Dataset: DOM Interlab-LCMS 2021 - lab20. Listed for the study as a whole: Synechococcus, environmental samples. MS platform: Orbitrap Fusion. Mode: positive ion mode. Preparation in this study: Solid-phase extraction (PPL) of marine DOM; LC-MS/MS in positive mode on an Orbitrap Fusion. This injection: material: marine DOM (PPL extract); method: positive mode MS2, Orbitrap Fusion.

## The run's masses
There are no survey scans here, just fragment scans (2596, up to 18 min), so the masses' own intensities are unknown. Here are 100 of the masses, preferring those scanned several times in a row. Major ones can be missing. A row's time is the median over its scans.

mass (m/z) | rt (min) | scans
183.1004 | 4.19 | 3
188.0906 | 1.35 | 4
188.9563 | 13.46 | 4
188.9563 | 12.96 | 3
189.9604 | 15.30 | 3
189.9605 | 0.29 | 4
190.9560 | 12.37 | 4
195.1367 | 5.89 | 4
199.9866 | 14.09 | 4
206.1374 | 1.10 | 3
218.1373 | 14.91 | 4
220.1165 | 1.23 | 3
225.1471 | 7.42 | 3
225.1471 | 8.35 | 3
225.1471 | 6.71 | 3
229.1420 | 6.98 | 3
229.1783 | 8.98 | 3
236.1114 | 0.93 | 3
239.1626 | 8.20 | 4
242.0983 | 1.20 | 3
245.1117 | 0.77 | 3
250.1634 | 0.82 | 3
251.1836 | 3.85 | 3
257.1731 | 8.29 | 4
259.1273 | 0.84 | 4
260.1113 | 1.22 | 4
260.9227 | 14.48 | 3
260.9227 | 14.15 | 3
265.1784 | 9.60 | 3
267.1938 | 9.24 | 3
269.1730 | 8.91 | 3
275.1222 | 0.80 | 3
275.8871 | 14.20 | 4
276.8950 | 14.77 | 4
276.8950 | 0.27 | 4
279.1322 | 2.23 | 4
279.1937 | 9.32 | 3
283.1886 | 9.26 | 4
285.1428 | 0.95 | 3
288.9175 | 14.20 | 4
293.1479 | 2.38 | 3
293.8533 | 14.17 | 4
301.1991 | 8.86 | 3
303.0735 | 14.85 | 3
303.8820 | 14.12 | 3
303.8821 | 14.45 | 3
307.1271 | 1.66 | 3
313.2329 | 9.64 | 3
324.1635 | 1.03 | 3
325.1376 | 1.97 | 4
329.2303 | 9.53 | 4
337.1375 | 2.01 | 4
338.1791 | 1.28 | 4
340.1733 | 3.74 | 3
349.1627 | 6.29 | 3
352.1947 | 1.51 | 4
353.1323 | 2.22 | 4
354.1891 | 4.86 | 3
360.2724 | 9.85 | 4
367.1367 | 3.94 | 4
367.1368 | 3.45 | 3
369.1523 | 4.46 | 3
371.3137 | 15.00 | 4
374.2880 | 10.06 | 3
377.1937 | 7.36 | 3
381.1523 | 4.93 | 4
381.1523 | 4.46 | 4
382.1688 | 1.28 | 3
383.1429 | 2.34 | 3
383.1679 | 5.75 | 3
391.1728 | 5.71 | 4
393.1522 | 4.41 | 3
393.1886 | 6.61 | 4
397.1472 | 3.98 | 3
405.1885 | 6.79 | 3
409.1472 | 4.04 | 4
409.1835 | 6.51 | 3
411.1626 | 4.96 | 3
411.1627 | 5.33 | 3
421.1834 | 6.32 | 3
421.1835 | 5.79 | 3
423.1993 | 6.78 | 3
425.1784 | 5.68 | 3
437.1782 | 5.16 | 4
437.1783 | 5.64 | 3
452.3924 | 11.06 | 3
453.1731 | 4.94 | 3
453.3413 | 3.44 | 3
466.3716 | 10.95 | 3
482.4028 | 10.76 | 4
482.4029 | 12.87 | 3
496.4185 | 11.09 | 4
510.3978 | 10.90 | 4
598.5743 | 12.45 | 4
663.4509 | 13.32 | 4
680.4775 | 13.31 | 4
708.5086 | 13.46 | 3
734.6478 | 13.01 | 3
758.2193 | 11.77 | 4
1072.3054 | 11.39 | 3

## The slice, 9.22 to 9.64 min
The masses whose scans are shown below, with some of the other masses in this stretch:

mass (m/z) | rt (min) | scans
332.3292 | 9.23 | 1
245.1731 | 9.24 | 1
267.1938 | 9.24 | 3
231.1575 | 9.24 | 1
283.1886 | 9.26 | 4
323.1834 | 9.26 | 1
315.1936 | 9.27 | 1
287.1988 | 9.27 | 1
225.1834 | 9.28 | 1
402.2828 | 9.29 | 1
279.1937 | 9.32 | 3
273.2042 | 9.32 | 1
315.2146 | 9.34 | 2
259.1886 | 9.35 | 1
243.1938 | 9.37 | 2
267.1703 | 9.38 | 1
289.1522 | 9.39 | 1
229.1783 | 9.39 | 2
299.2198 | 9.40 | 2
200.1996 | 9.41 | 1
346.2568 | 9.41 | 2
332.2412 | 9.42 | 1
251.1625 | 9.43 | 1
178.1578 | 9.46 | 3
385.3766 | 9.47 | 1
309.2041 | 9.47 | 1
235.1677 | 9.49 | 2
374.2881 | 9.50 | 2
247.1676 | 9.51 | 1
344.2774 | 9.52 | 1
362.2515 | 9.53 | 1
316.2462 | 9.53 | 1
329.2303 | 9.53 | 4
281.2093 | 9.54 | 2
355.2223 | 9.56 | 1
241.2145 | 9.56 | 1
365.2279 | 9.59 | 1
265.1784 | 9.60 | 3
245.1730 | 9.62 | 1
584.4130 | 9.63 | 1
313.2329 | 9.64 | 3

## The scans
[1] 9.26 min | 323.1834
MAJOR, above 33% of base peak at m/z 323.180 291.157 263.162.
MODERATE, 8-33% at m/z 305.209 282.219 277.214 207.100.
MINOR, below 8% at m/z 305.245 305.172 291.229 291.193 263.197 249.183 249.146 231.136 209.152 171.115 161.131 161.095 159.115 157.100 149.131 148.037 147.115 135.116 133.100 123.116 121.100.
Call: Tentative formulas, best first: C18H27O5+ 0.85. The first would be C18H26O5 as [M+H]+. If C18H27O5+: assigned ions: 291.157 C17H23O4+, 263.162 C16H23O3+, 249.183 C16H25O2+, 249.146 C15H21O3+, 231.136 C15H19O2+, 207.100 C12H15O3+, 171.115 C13H15+, 161.095 C11H13O+, 157.100 C12H13+, 135.116 C10H15+, 133.100 C10H13+, 123.116 C9H15+, 121.100 C9H13+. Mass differences fit CH4O to 291.157, C2H4O2 to 263.162.

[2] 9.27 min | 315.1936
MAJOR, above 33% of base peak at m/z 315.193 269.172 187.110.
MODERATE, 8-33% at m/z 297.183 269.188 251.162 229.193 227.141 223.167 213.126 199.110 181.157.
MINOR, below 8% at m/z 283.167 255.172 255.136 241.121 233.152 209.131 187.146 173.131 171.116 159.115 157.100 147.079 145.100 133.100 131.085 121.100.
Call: [M+H]+ of C20H26O3; a weak lead is CC(C)c1ccc2c(c1)C(=O)CC1C(C)(C(=O)O)CCCC21C or something close to it. (p = 0.54).
Peak assignments: 315.193 = C20H27O3+ (precursor); 297.183 = C20H25O2+ loss of H2O; 283.167 = C19H23O2+ loss of CH4O; 269.188 = C19H25O+ loss of CH2O2; 255.172 = C18H23O+ loss of C2H4O2; 255.136 = C17H19O2+ loss of C3H8O; 251.162 = C15H23O3+ loss of C5H4; 241.121 = C16H17O2+ loss of C4H10O; 233.152 = C15H21O2+ loss of C5H6O; 229.193 = C17H25+ loss of C3H2O3; 227.141 = C16H19O+ loss of C4H8O2; 223.167 = C14H23O2+ loss of C6H4O; 213.126 = C15H17O+; 209.131 = C16H17+; 199.110 = C14H15O+; 187.146 = C14H19+; 187.110 = C13H15O+; 181.157 = C12H21O+; 173.131 = C13H17+; 171.116 = C13H15+; 159.115 = C12H15+; 157.100 = C12H13+; 147.079 = C10H11O+; 145.100 = C11H13+; 133.100 = C10H13+; 131.085 = C10H11+; 121.100 = C9H13+
Chance of each structure for C20H26O3 [M+H]+: CC(C)c1ccc2c(c1)C(=O)CC1C(C)(C(=O)O)CCCC21C 0.48; CC(C)c1ccc2c(c1)C(=O)CC1C(C)(OC=O)CCCC21C 0.16; 12-Oxograndiflorenic acid, C=C1CC23CCC4C(C)(C(=O)O)CCCC4(C)C2=CC(=O)C1C3 0.09; CCc1c(C)ccc2c1C(=O)CC1C(C)(C(=O)O)CCCC21C 0.03; not listed 0.24

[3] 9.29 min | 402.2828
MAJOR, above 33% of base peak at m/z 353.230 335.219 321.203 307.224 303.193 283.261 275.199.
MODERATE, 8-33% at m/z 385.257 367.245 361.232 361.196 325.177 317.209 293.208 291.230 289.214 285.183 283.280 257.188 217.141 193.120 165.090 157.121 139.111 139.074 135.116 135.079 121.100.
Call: Ion C21H40NO6+, likely [M+NH4]+ of C21H36O6; structure open. (p = 0.81).
Peak assignments: 367.245 = C21H35O5+ loss of H2O + NH3; 353.230 = C20H33O5+; 335.219 = C20H31O4+; 321.203 = C19H29O4+; 317.209 = C20H29O3+; 307.224 = C19H31O3+; 303.193 = C19H27O3+; 293.208 = C18H29O3+; 291.230 = C19H31O2+; 289.214 = C19H29O2+; 285.183 = C19H25O2+; 283.261 = C18H35O2+; 275.199 = C18H27O2+; 257.188 = C18H25O+; 217.141 = C11H21O4+; 193.120 = C12H17O2+; 165.090 = C10H13O2+; 157.121 = C9H17O2+; 139.111 = C9H15O+; 139.074 = C8H11O2+; 135.116 = C10H15+; 135.079 = C9H11O+; 121.100 = C9H13+

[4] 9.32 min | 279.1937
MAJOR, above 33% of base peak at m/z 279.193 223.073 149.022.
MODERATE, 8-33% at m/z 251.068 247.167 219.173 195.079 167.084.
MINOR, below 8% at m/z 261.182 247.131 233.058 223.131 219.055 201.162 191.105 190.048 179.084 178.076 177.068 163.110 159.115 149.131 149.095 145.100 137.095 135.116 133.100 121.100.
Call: The ion is C17H27O3+.

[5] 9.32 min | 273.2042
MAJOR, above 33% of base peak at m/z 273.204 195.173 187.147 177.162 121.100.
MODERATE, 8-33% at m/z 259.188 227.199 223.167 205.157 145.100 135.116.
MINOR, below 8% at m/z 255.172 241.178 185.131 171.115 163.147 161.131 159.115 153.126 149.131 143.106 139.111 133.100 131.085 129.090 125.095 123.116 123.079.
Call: [M+H]+ of C15H28O4; a weak lead is 14-methoxy-14-oxotetradecanoic acid, COC(=O)CCCCCCCCCCCCC(=O)O or something close to it. (p = 0.52). Likely class: Fatty Acyls.
Peak assignments: 273.204 = C15H29O4+ (precursor); 259.188 = C14H27O4+ loss of CH2; 241.178 = C14H25O3+ loss of CH4O; 227.199 = C14H27O2+ loss of CH2O2; 223.167 = C14H23O2+; 205.157 = C14H21O+; 195.173 = C13H23O+ loss of C2H6O3; 187.147 = C14H19+; 177.162 = C13H21+; 163.147 = C12H19+; 159.115 = C12H15+; 149.131 = C11H17+; 145.100 = C11H13+; 135.116 = C10H15+; 131.085 = C10H11+; 125.095 = C8H13O+; 121.100 = C9H13+
Chance of each structure for C15H28O4 [M+H]+: 14-methoxy-14-oxotetradecanoic acid, COC(=O)CCCCCCCCCCCCC(=O)O 0.14; Pentadecanedioic acid, O=C(O)CCCCCCCCCCCCCC(=O)O 0.05; not listed 0.81

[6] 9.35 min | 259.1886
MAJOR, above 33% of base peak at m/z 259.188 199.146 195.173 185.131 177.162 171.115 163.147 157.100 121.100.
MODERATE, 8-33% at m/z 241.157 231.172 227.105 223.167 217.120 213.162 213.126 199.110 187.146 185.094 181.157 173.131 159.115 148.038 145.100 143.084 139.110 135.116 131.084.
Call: [M+H]+ of C14H26O4; a weak lead is Tetradecanedioic acid, O=C(O)CCCCCCCCCCCCC(=O)O or something close to it. (p = 0.63).
Peak assignments: 259.188 = C14H27O4+ (precursor); 223.167 = C14H23O2+ loss of 2 H2O; 195.173 = C13H23O+ loss of CH2O2 + H2O; 187.146 = C14H19+; 181.157 = C12H21O+ loss of C2H6O3; 177.162 = C13H21+; 173.131 = C13H17+; 171.115 = C13H15+; 163.147 = C12H19+; 159.115 = C12H15+; 157.100 = C12H13+; 145.100 = C11H13+; 143.084 = C11H11+; 139.110 = C9H15O+; 135.116 = C10H15+; 131.084 = C10H11+; 121.100 = C9H13+
Chance of each structure for C14H26O4 [M+H]+: Tetradecanedioic acid, O=C(O)CCCCCCCCCCCCC(=O)O 0.10; not listed 0.90

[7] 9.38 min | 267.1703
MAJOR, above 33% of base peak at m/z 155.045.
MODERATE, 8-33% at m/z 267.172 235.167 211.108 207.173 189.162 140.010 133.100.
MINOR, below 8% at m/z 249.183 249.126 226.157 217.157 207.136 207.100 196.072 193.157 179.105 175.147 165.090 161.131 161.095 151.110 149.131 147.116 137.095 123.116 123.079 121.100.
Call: Tentative composition C12H28O4P+. This spectrum alone may not be enough to confirm it. (p = 0.73).
Peak assignments: 267.172 = C12H28O4P+ (precursor); 211.108 = C8H20O4P+ loss of C4H8; 161.131 = C12H17+; 155.045 = C4H12O4P+; 151.110 = C10H15O+; 147.116 = C11H15+; 137.095 = C9H13O+; 133.100 = C10H13+; 123.116 = C9H15+; 121.100 = C9H13+
Chance of each structure for C12H27O4P [M+H]+: Tributyl phosphate, CCCCOP(=O)(OCCCC)OCCCC 0.29; not listed 0.71

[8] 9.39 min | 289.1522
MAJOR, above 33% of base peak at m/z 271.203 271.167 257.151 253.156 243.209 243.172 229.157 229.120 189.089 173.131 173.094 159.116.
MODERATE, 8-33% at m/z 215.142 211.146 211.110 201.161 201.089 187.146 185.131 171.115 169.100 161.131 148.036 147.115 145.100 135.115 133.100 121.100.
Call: Fragments with one fitting formula: 173.131 C13H17+, 173.094 C12H13O+, 171.115 C13H15+, 169.100 C13H13+, 161.131 C12H17+, 159.116 C12H15+, 147.115 C11H15+, 145.100 C11H13+, 135.115 C10H15+, 133.100 C10H13+, 121.100 C9H13+.

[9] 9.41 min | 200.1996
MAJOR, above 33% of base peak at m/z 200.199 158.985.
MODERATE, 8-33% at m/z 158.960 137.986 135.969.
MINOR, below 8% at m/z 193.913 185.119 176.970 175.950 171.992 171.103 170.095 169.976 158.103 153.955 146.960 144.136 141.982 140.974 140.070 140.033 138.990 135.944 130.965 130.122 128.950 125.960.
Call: Tentative composition C12H26NO+. This spectrum alone may not be enough to confirm it.

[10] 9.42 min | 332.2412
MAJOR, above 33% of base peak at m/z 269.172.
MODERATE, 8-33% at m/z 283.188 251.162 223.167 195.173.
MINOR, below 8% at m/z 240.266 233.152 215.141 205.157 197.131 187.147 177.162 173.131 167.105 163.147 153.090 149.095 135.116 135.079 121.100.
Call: The ion is C17H34NO5+. (p = 1.00).
Peak assignments: 283.188 = C16H27O4+; 269.172 = C15H25O4+; 251.162 = C15H23O3+; 223.167 = C14H23O2+; 195.173 = C13H23O+

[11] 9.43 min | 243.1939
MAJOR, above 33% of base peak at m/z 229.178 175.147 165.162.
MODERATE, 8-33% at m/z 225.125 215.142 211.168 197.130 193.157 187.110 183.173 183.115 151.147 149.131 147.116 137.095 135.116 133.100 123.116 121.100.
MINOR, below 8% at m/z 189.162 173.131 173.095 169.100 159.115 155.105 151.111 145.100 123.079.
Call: Ion C14H27O3+, likely [M+H]+ of C14H26O3; structure open. (p = 0.92).
Peak assignments: 229.178 = C13H25O3+ loss of CH2; 211.168 = C13H23O2+ loss of CH4O; 193.157 = C13H21O+; 189.162 = C14H21+ loss of 3 H2O; 183.173 = C12H23O+ loss of C2H4O2; 175.147 = C13H19+; 173.131 = C13H17+; 165.162 = C12H21+ loss of C2H6O3; 159.115 = C12H15+; 155.105 = C9H15O2+ loss of C5H12O; 151.147 = C11H19+ loss of C3H8O3; 149.131 = C11H17+; 147.116 = C11H15+; 145.100 = C11H13+; 133.100 = C10H13+; 123.116 = C9H15+; 123.079 = C8H11O+; 121.100 = C9H13+

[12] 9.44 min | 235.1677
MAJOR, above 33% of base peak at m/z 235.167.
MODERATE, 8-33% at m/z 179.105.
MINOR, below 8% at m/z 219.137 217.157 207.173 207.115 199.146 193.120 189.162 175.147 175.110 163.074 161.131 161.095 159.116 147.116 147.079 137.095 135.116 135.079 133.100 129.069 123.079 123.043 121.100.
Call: The ion is C15H23O2+. (p = 1.00).
Peak assignments: 235.167 = C15H23O2+ (precursor); 217.157 = C15H21O+ loss of H2O; 189.162 = C14H21+ loss of CH2O2; 179.105 = C11H15O2+ loss of C4H8; 175.147 = C13H19+ loss of C2H4O2; 175.110 = C12H15O+ loss of C3H8O; 161.131 = C12H17+ loss of C3H6O2; 133.100 = C10H13+; 123.079 = C8H11O+; 123.043 = C7H7O2+

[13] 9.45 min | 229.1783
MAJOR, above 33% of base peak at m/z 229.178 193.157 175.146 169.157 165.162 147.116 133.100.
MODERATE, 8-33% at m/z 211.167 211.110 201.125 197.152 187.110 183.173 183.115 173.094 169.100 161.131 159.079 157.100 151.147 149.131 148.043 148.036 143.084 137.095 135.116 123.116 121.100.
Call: The ion is C13H25O3+. (p = 1.00).
Peak assignments: 229.178 = C13H25O3+ (precursor); 211.167 = C13H23O2+ loss of H2O; 197.152 = C12H21O2+ loss of CH4O; 193.157 = C13H21O+ loss of 2 H2O; 183.173 = C12H23O+ loss of CH2O2; 175.146 = C13H19+ loss of 3 H2O; 169.157 = C11H21O+ loss of C2H4O2; 165.162 = C12H21+ loss of CH2O2 + H2O; 161.131 = C12H17+; 151.147 = C11H19+ loss of C2H6O3; 149.131 = C11H17+; 147.116 = C11H15+; 135.116 = C10H15+; 133.100 = C10H13+; 123.116 = C9H15+; 121.100 = C9H13+

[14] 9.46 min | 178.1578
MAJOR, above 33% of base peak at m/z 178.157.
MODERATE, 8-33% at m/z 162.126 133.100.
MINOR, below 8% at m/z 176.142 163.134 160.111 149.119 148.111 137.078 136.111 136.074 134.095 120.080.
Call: Ion C12H20N+, likely [M+H]+ of C12H19N; structure open. (p = 0.98). Likely class: Benzene and substituted derivatives.
Peak assignments: 178.157 = C12H20N+ (precursor); 162.126 = C11H16N+ loss of CH4; 149.119 = C10H15N+•; 148.111 = C10H14N+ loss of C2H6; 136.111 = C9H14N+ loss of C3H6; 134.095 = C9H12N+ loss of C3H8; 133.100 = C10H13+ loss of C2H7N; 120.080 = C8H10N+ loss of C4H10
Chance of each structure for C12H19N [M+H]+: 2,6-Diisopropylaniline, CC(C)c1cccc(C(C)C)c1N 0.31; not listed 0.69

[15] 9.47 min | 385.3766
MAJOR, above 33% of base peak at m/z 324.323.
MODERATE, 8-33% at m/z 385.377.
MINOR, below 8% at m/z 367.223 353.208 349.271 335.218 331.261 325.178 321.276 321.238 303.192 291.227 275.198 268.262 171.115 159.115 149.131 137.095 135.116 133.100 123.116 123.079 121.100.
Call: Tentative formulas, best first: C23H49N2O2+ 0.58. The first would be C23H48N2O2 as [M+H]+.

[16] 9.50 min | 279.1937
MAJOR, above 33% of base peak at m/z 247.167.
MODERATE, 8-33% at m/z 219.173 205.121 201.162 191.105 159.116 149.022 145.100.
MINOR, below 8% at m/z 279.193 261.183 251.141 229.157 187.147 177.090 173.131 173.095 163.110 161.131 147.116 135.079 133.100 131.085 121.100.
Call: The ion is C17H27O3+. (p = 1.00).
Peak assignments: 279.193 = C17H27O3+ (precursor); 247.167 = C16H23O2+ loss of CH4O; 219.173 = C15H23O+ loss of C2H4O2; 205.121 = C13H17O2+ loss of C4H10O; 201.162 = C15H21+ loss of C2H6O3; 191.105 = C12H15O2+ loss of C5H12O; 163.110 = C11H15O+; 159.116 = C12H15+; 145.100 = C11H13+; 131.085 = C10H11+

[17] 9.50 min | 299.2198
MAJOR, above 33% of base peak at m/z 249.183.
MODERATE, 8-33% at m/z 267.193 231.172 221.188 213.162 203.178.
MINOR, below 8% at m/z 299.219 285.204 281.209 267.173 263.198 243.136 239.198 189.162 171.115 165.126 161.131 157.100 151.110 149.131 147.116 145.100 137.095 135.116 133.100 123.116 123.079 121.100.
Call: Tentatively the lipid FA 16:2;O2 methyl ester (C17H30O4, [M+H]+). (p = 0.53).
Peak assignments: 299.219 = C17H31O4+ (precursor); 285.204 = C16H29O4+ loss of CH2; 281.209 = C17H29O3+ loss of H2O; 267.193 = C16H27O3+ loss of CH4O; 249.183 = C16H25O2+; 231.172 = C16H23O+; 221.188 = C15H25O+ loss of C2H6O3; 213.162 = C16H21+; 203.178 = C15H23+; 165.126 = C11H17O+; 151.110 = C10H15O+; 147.116 = C11H15+; 133.100 = C10H13+

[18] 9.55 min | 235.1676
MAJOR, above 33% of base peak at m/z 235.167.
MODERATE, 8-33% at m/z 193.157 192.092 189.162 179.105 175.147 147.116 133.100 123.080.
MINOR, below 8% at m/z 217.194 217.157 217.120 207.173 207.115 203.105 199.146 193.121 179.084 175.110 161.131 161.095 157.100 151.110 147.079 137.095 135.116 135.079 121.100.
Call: The ion is C15H23O2+. (p = 1.00).
Peak assignments: 235.167 = C15H23O2+ (precursor); 217.157 = C15H21O+ loss of H2O; 207.173 = C14H23O+ loss of CO; 199.146 = C15H19+ loss of 2 H2O; 193.157 = C13H21O+ loss of C2H2O; 193.121 = C12H17O2+ loss of C3H6; 189.162 = C14H21+ loss of CH2O2; 179.105 = C11H15O2+ loss of C4H8; 175.147 = C13H19+ loss of C2H4O2; 175.110 = C12H15O+ loss of C3H8O; 161.131 = C12H17+ loss of C3H6O2; 161.095 = C11H13O+ loss of C4H10O; 157.100 = C12H13+; 151.110 = C10H15O+ loss of C5H8O; 147.116 = C11H15+ loss of C4H8O2; 147.079 = C10H11O+ loss of C5H12O; 137.095 = C9H13O+ loss of C6H10O; 135.116 = C10H15+; 135.079 = C9H11O+; 133.100 = C10H13+; 123.080 = C8H11O+; 121.100 = C9H13+

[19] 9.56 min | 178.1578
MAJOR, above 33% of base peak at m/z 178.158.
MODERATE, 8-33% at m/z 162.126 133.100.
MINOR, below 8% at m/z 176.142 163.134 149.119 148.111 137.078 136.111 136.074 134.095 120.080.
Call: Ion C12H20N+, likely [M+H]+ of C12H19N; structure open. (p = 0.98).
Peak assignments: 178.158 = C12H20N+ (precursor); 162.126 = C11H16N+ loss of CH4; 149.119 = C10H15N+•; 148.111 = C10H14N+ loss of C2H6; 136.111 = C9H14N+ loss of C3H6; 134.095 = C9H12N+ loss of C3H8; 133.100 = C10H13+ loss of C2H7N; 120.080 = C8H10N+ loss of C4H10
Chance of each structure for C12H19N [M+H]+: 2,6-Diisopropylaniline, CC(C)c1cccc(C(C)C)c1N 0.31; not listed 0.69

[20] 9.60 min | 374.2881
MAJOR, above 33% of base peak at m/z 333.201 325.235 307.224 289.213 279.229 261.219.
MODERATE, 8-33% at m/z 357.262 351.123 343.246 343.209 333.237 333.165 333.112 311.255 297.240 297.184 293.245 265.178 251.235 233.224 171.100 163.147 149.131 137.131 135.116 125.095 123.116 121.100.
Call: Ion C20H40NO5+, likely [M+NH4]+ of C20H36O5; structure open. (p = 0.98).
Peak assignments: 357.262 = C20H37O5+ loss of NH3; 343.246 = C19H35O5+ loss of CH5N; 325.235 = C19H33O4+; 311.255 = C19H35O3+ loss of CH5NO2; 307.224 = C19H31O3+; 297.240 = C18H33O3+ loss of C2H7NO2; 293.245 = C19H33O2+; 289.213 = C19H29O2+; 279.229 = C18H31O2+; 261.219 = C18H29O+; 251.235 = C17H31O+; 233.224 = C17H29+; 171.100 = C9H15O3+; 163.147 = C12H19+; 149.131 = C11H17+; 137.131 = C10H17+; 135.116 = C10H15+; 125.095 = C8H13O+; 123.116 = C9H15+; 121.100 = C9H13+

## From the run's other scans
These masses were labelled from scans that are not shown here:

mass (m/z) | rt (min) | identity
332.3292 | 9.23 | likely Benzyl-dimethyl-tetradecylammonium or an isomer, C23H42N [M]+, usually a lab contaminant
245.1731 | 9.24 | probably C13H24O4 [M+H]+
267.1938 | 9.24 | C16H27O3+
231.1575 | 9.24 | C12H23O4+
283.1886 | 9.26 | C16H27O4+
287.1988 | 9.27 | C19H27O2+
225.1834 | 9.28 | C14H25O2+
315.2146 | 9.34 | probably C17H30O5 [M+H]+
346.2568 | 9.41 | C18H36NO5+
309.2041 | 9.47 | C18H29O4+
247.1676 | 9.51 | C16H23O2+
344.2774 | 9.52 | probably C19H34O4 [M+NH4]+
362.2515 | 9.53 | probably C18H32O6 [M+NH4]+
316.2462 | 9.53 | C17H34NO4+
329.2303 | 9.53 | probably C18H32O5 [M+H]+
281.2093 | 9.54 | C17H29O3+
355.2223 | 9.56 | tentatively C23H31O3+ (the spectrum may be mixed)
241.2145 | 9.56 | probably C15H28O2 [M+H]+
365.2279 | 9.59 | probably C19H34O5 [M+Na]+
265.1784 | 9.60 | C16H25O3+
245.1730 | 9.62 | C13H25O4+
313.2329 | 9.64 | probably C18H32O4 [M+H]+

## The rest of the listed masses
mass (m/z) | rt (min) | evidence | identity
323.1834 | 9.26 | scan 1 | unlabelled
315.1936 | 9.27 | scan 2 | tentatively CC(C)c1ccc2c(c1)C(=O)CC1C(C)(C(=O)O)CCCC21C or an isomer, C20H26O3 [M+H]+
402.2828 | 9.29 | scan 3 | probably C21H36O6 [M+NH4]+
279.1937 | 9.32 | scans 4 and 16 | probably C17H27O3+
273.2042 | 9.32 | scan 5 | tentatively 14-methoxy-14-oxotetradecanoic acid or an isomer, C15H28O4 [M+H]+
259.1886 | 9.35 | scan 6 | tentatively Tetradecanedioic acid or an isomer, C14H26O4 [M+H]+
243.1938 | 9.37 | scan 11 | probably C14H26O3 [M+H]+
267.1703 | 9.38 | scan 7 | tentatively C12H28O4P+
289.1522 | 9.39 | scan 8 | unlabelled
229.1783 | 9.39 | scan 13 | C13H25O3+
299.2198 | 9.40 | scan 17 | tentatively FA 16:2;O2 methyl ester, C17H30O4 [M+H]+
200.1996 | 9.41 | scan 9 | tentatively C12H26NO+
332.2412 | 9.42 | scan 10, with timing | probably [M+NH4]+ of the molecule that gives 315.2146 (C17H30O5)
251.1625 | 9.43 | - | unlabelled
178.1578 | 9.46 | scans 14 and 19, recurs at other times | probably C12H19N [M+H]+ (perhaps background, or a peak's tail)
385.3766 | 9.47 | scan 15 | unlabelled
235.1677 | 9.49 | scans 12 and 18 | C15H23O2+
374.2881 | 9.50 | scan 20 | probably C20H36O5 [M+NH4]+
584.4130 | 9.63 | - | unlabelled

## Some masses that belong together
- At 9.34 min, 2 masses probably come from one molecule, C17H30O5: 315.2146 [M+H]+ and 332.2412 [M+NH4]+.